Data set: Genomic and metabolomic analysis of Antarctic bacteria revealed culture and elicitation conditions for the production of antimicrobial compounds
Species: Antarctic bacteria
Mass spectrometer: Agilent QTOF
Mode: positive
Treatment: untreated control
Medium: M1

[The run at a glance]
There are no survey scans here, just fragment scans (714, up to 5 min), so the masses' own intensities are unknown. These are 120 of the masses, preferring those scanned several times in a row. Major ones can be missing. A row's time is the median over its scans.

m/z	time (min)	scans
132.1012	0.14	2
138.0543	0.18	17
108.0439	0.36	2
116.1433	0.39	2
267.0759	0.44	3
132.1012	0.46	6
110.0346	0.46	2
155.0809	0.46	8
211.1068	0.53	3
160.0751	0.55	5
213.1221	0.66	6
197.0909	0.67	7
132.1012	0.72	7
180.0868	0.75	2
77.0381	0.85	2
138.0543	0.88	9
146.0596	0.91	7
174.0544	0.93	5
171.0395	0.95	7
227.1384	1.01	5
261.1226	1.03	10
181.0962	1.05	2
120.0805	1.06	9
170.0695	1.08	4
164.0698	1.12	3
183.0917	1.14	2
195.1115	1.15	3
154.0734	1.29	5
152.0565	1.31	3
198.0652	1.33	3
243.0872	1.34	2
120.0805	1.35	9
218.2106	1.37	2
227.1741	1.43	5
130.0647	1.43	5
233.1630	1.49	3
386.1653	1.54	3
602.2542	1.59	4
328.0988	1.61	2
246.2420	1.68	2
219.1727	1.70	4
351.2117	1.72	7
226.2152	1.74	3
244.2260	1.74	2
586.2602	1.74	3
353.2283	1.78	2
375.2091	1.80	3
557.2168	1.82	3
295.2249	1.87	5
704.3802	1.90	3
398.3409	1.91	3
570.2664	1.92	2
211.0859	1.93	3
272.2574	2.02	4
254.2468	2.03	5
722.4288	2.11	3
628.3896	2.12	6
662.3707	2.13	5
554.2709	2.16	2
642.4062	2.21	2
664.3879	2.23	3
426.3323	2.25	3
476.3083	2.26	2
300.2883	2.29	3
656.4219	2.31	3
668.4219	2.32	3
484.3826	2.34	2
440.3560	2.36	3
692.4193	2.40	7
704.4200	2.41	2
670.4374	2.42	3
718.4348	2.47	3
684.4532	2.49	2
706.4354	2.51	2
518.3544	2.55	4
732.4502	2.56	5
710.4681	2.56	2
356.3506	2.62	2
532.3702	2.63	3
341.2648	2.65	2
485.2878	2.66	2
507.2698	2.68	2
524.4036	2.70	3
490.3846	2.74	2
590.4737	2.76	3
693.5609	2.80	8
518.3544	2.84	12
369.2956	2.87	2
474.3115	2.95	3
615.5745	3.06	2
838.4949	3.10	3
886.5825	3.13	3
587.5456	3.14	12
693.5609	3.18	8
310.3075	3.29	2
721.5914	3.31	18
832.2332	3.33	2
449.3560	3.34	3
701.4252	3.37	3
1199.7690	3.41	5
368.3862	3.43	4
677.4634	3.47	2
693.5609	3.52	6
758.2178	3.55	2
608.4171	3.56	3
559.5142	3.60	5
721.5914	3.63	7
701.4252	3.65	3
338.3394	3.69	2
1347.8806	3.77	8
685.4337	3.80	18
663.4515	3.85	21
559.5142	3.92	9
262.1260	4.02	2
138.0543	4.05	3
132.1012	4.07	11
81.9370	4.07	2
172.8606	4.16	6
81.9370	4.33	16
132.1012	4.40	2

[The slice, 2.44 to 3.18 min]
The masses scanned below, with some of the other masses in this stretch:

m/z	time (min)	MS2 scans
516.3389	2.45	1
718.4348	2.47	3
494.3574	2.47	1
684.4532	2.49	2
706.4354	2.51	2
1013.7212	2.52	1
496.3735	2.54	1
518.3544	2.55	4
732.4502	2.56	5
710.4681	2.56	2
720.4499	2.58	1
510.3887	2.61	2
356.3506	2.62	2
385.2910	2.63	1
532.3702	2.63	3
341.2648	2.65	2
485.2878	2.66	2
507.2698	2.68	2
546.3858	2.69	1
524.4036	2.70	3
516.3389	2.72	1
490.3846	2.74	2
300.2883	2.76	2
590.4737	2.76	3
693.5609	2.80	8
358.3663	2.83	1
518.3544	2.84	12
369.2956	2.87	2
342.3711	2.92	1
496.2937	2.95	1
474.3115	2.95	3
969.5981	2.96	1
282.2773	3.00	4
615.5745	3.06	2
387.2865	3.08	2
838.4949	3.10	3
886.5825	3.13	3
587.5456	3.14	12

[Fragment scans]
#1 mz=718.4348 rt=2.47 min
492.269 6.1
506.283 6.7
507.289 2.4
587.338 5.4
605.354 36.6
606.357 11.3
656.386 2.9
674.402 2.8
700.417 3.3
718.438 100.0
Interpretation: Tentative composition C35H61N5NaO9+. Another ion of the same compound would help confirm this.
Assigned peaks:
656.386 C34H55N3NaO8+
700.417 C35H59N5NaO8+
718.438 C35H61N5NaO9+ precursor

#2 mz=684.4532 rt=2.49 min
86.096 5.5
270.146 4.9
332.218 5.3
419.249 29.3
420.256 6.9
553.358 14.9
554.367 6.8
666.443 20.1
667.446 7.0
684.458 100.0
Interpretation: Ion C34H62N5O9+, likely [M+H]+ of C34H61N5O9; structure open.
Assigned peaks:
86.096 C5H12N+
666.443 C34H60N5O8+
684.458 C34H62N5O9+ precursor

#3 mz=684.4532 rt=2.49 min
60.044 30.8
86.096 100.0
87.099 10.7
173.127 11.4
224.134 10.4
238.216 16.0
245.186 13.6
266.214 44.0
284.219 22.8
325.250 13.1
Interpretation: Ion C34H62N5O9+, likely [M+H]+ of C34H61N5O9; structure open. Likely class: Peptidomimetics.
Assigned peaks:
60.044 C2H6NO+
86.096 C5H12N+
173.127 C8H17N2O2+
224.134 C6H18N5O4+
238.216 C15H28NO+
245.186 C12H25N2O3+
284.219 C16H30NO3+
Possible structures for C34H61N5O9 [M+H]+ (probability):
0.32 Stephensiolide K, CCCCCCCCCCCC(=O)NC1C(=O)NC(CO)C(=O)NC(CO)C(=O)NC(C(C)CC)C(=O)NC(C(C)CC)C(=O)OC1C
0.68 not listed

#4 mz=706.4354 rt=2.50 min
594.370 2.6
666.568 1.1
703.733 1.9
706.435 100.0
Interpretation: Appears at about the same time as scan 2, and together they fit one molecule, C34H61N5O9, as [M+H]+ there and [M+Na]+ here. The ion is then C34H61N5NaO9+.

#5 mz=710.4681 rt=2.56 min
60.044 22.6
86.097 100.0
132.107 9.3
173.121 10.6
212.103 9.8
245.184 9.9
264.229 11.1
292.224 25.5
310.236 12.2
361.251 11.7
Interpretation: Small ions: 86.097 C5H12N+, 60.044 C2H6NO+. Commonly read as 86.097 (leucine or isoleucine immonium), though other structures fit. No formula scored well. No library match.

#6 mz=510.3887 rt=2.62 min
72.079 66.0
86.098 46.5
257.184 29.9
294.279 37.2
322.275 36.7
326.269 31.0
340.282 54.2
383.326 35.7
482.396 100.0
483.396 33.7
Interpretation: Mass differences fit CO to 482.396. Small ions: 72.079 C4H10N+. Tentative formulas, best first: C28H52N3O5+, score 0.09. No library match.

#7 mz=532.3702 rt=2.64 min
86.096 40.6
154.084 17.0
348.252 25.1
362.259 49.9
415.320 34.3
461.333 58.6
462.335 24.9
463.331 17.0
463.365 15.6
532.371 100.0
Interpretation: Small ions: 86.096 C5H12N+. Commonly read as 86.096 (leucine or isoleucine immonium), though other structures fit. No formula scored well. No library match.

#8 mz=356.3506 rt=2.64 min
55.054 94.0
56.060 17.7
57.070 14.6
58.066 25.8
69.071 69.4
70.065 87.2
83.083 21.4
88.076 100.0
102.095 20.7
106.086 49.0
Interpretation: [M+H]+ of C22H45NO2; a weak lead is n-oleyldiethanolamine, CCCCCCCCC=CCCCCCCCCN(CCO)CCO or something close to it.
Assigned peaks:
55.054 C4H7+
57.070 C4H9+
58.066 C3H8N+
69.071 C5H9+
70.065 C4H8N+
88.076 C4H10NO+
106.086 C4H12NO2+

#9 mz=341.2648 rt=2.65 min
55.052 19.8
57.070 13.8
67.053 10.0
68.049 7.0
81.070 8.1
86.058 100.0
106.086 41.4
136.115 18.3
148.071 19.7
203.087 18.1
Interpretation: The ion is C18H38NaO4+. Another ion of the same compound would help confirm this.

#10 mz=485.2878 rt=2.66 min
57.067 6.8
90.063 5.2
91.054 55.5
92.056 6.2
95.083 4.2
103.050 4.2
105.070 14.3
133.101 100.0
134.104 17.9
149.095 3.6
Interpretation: Likely CCCc1ccc(C2OC(C(O)CO)C3OC(c4ccc(CCC)cc4)OC(CCC)C3O2)cc1 (C29H40O6, [M+H]+).
Assigned peaks:
91.054 C7H7+ benzyl/tropylium
105.070 C8H9+
133.101 C10H13+
Possible structures for C29H40O6 [M+H]+ (probability):
0.83 CCCc1ccc(C2OC(C(O)CO)C3OC(c4ccc(CCC)cc4)OC(CCC)C3O2)cc1
0.17 not listed

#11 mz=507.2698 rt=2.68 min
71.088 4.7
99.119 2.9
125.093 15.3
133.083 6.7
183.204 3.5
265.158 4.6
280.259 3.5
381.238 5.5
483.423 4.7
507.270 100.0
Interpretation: Elutes with scan 10, and the two masses fit one molecule, C29H40O6, as [M+H]+ there and [M+Na]+ here. That would make the ion C29H40NaO6+.

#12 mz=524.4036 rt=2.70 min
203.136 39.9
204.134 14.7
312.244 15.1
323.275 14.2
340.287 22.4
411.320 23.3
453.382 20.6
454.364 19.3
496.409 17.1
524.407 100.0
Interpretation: Tentative composition C29H54N3O5+. A better scan would help confirm this.
Assigned peaks:
203.136 C9H19N2O3+
204.134 C8H18N3O3+
454.364 C25H48N3O4+
496.409 C28H54N3O4+
524.407 C29H54N3O5+ precursor

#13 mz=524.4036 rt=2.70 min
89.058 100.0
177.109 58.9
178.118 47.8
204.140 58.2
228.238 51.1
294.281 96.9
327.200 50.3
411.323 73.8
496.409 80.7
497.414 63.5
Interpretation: Tentative composition C29H54N3O5+. A better scan would help confirm this.
Assigned peaks:
178.118 C6H16N3O3+
204.140 C13H18NO+
294.281 C19H36NO+
496.409 C28H54N3O4+

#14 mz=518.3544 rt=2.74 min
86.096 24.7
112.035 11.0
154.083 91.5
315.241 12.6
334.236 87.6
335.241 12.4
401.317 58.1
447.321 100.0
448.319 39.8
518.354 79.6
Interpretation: Small ions: 86.096 C5H12N+. Commonly read as 86.096 (leucine or isoleucine immonium), though other structures fit. No formula scored well. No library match.

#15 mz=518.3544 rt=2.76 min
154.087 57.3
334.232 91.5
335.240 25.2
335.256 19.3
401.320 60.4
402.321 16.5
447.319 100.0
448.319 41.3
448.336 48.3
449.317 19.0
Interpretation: Tentative formulas, best first: C25H54NNaO6P+, score 0.11. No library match.

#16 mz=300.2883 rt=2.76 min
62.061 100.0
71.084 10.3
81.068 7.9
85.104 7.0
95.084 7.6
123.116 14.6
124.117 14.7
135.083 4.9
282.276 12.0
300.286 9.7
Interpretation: Lipid: NAE 16:0 (C18H37NO2, [M+H]+). The spectrum gives chain length, not branching or attachment site.
Assigned peaks:
62.061 C2H8NO+
71.084 C5H11+
81.068 C6H9+
95.084 C7H11+
123.116 C9H15+
282.276 C18H36NO+
300.286 C18H38NO2+ precursor

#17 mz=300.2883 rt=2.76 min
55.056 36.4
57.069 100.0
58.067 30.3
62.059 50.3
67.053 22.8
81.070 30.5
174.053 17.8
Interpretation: Level 3: NAE 16:0 | C18H37NO2 | [M+H]+. Branching and the place of the chain on the backbone are not determined.
Assigned peaks:
55.056 C4H7+
57.069 C4H9+
62.059 C2H8NO+
67.053 C5H7+
81.070 C6H9+

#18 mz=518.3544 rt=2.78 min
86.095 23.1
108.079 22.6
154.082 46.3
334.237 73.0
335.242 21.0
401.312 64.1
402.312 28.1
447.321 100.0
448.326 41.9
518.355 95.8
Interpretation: Small ions: 86.095 C5H12N+. Commonly read as 86.095 (leucine or isoleucine immonium), though other structures fit. No formula scored well. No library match.

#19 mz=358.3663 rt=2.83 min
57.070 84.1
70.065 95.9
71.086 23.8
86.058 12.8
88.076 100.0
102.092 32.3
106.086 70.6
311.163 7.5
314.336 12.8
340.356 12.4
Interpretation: The ion is C22H48NO2+.
Assigned peaks:
57.070 C4H9+
71.086 C5H11+
340.356 C22H46NO+

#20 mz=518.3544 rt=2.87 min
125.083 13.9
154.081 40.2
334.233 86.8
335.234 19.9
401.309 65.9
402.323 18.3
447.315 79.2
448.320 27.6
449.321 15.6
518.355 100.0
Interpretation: No formula scored well. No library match.

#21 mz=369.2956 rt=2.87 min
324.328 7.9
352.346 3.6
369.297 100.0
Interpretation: Reads as siloxane background ion. A better scan would help confirm this.

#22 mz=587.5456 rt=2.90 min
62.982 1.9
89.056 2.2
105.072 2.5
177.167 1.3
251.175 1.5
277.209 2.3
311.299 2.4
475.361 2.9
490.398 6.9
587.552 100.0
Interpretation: The ion is C36H72N2NaO2+. Another ion of the same compound would help confirm this.

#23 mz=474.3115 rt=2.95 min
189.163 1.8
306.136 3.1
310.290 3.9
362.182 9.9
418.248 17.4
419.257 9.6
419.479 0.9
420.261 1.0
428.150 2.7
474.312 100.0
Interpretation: Tentative composition C28H45NO3P+.
Assigned peaks:
189.163 C14H21+
418.248 C24H37NO3P+
474.312 C28H45NO3P+ precursor
Possible structures for C28H44NO3P [M+H]+ (probability):
0.13 CC(C)(C)c1ccc(OP(N)(=O)Oc2ccc(C(C)(C)C)cc2C(C)(C)C)c(C(C)(C)C)c1 (in silico)
0.87 not listed

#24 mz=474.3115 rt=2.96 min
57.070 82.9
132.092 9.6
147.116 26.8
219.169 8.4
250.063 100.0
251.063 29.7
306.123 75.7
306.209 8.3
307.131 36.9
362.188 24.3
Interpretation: Ion C28H45NO3P+, likely [M+H]+ of C28H44NO3P; structure open. Likely class: Benzene and substituted derivatives.
Assigned peaks:
57.070 C4H9+
147.116 C11H15+
306.123 C16H21NO3P+
362.188 C20H29NO3P+
Possible structures for C28H44NO3P [M+H]+ (probability):
0.18 CC(C)(C)c1ccc(OP(N)(=O)Oc2ccc(C(C)(C)C)cc2C(C)(C)C)c(C(C)(C)C)c1 (in silico)
0.82 not listed

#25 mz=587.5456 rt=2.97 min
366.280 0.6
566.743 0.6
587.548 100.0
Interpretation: The ion is C36H72N2NaO2+. Another ion of the same compound would help confirm this.

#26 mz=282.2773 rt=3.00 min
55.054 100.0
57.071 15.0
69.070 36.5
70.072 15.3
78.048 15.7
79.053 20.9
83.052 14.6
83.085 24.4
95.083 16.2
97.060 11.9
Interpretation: The ion is C18H36NO+. Likely class: Fatty Acyls.
Assigned peaks:
55.054 C4H7+
57.071 C4H9+
69.070 C5H9+
79.053 C6H7+
83.085 C6H11+

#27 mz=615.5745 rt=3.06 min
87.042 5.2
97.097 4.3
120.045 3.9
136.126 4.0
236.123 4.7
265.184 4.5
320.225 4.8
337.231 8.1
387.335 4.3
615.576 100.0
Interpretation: Small ions: 87.042 C4H7O2+. No formula scored well. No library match.

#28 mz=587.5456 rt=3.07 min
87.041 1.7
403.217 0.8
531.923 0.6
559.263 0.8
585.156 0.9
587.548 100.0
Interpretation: The ion is C36H72N2NaO2+. Another ion of the same compound would help confirm this.

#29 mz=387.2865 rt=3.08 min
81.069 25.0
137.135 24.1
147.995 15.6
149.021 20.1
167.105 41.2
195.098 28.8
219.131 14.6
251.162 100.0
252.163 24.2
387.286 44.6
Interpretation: Tentative composition C25H39O3+.
Assigned peaks:
81.069 C6H9+
167.105 C10H15O2+
251.162 C15H23O3+
387.286 C25H39O3+ precursor

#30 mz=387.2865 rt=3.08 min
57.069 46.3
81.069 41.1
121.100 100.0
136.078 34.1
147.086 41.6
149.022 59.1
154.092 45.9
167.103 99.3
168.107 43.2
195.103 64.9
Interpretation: Small ions: 57.069 C4H9+. No formula scored well. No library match.

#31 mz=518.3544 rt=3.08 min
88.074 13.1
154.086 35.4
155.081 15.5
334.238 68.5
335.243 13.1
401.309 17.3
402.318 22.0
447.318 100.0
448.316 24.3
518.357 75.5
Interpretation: Small ions: 88.074 C4H10NO+. No formula scored well. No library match.

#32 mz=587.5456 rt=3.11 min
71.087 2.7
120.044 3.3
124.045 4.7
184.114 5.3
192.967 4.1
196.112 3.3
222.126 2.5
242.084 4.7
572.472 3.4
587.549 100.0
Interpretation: The ion is C36H72N2NaO2+. Another ion of the same compound would help confirm this.

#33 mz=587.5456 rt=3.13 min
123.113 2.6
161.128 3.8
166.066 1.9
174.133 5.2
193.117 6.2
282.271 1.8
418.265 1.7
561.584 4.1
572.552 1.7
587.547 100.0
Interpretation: The ion is C36H72N2NaO2+. Another ion of the same compound would help confirm this.

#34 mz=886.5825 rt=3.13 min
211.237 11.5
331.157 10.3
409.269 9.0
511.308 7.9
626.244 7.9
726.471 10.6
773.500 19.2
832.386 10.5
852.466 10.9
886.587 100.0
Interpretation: No formula scored well. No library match.

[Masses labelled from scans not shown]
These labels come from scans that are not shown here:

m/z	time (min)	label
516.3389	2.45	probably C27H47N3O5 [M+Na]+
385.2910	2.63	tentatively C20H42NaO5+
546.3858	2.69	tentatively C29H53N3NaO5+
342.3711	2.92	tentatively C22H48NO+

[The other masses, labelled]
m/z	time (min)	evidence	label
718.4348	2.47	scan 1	tentatively C35H61N5NaO9+
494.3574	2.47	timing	probably [M+H]+ of the molecule that gives 516.3389 (C27H47N3O5)
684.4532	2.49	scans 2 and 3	probably C34H61N5O9 [M+H]+
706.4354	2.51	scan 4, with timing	probably [M+Na]+ of the molecule that gives 684.4532 (C34H61N5O9)
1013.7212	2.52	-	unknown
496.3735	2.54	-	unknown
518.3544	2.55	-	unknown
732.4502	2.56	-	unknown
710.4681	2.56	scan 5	unknown
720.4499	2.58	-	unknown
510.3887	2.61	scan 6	unknown
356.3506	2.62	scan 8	tentatively n-oleyldiethanolamine or an isomer, C22H45NO2 [M+H]+, usually a lab contaminant
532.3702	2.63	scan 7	unknown
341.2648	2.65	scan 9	probably C18H38NaO4+
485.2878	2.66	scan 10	likely CCCc1ccc(C2OC(C(O)CO)C3OC(c4ccc(CCC)cc4)OC(CCC)C3O2)cc1, C29H40O6 [M+H]+
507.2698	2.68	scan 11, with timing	probably [M+Na]+ of the molecule that gives 485.2878 (C29H40O6)
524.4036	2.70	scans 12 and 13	tentatively C29H54N3O5+
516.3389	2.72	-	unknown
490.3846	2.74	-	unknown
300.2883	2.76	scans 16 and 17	NAE 16:0, C18H37NO2 [M+H]+
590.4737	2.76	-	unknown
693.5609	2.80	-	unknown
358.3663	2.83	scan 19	C22H48NO2+
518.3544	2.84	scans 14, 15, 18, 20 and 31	unknown
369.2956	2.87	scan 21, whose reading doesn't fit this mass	unknown
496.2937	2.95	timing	probably [M+Na]+ of the molecule that gives 474.3115 (C28H44NO3P)
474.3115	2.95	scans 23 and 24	probably C28H44NO3P [M+H]+
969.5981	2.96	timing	probably [2M+Na]+ of the molecule that gives 474.3115 (C28H44NO3P)
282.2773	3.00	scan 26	C18H36NO+
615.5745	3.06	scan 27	unknown
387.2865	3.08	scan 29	tentatively C25H39O3+
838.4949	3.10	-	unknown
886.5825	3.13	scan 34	unknown
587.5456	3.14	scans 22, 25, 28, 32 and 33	probably C36H72N2NaO2+

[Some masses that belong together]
- At 2.45 min, 2 masses probably come from one molecule, C27H47N3O5: 516.3389 [M+Na]+ and 494.3574 [M+H]+.
- At 2.49 min, 2 masses probably come from one molecule, C34H61N5O9: 684.4532 [M+H]+ and 706.4354 [M+Na]+.
- At 2.66 min, 2 masses probably come from one molecule, likely CCCc1ccc(C2OC(C(O)CO)C3OC(c4ccc(CCC)cc4)OC(CCC)C3O2)cc1 (C29H40O6): 485.2878 [M+H]+ and 507.2698 [M+Na]+.
- At 2.95 min, 3 masses probably come from one molecule, C28H44NO3P: 474.3115 [M+H]+, 496.2937 [M+Na]+ and 969.5981 [2M+Na]+.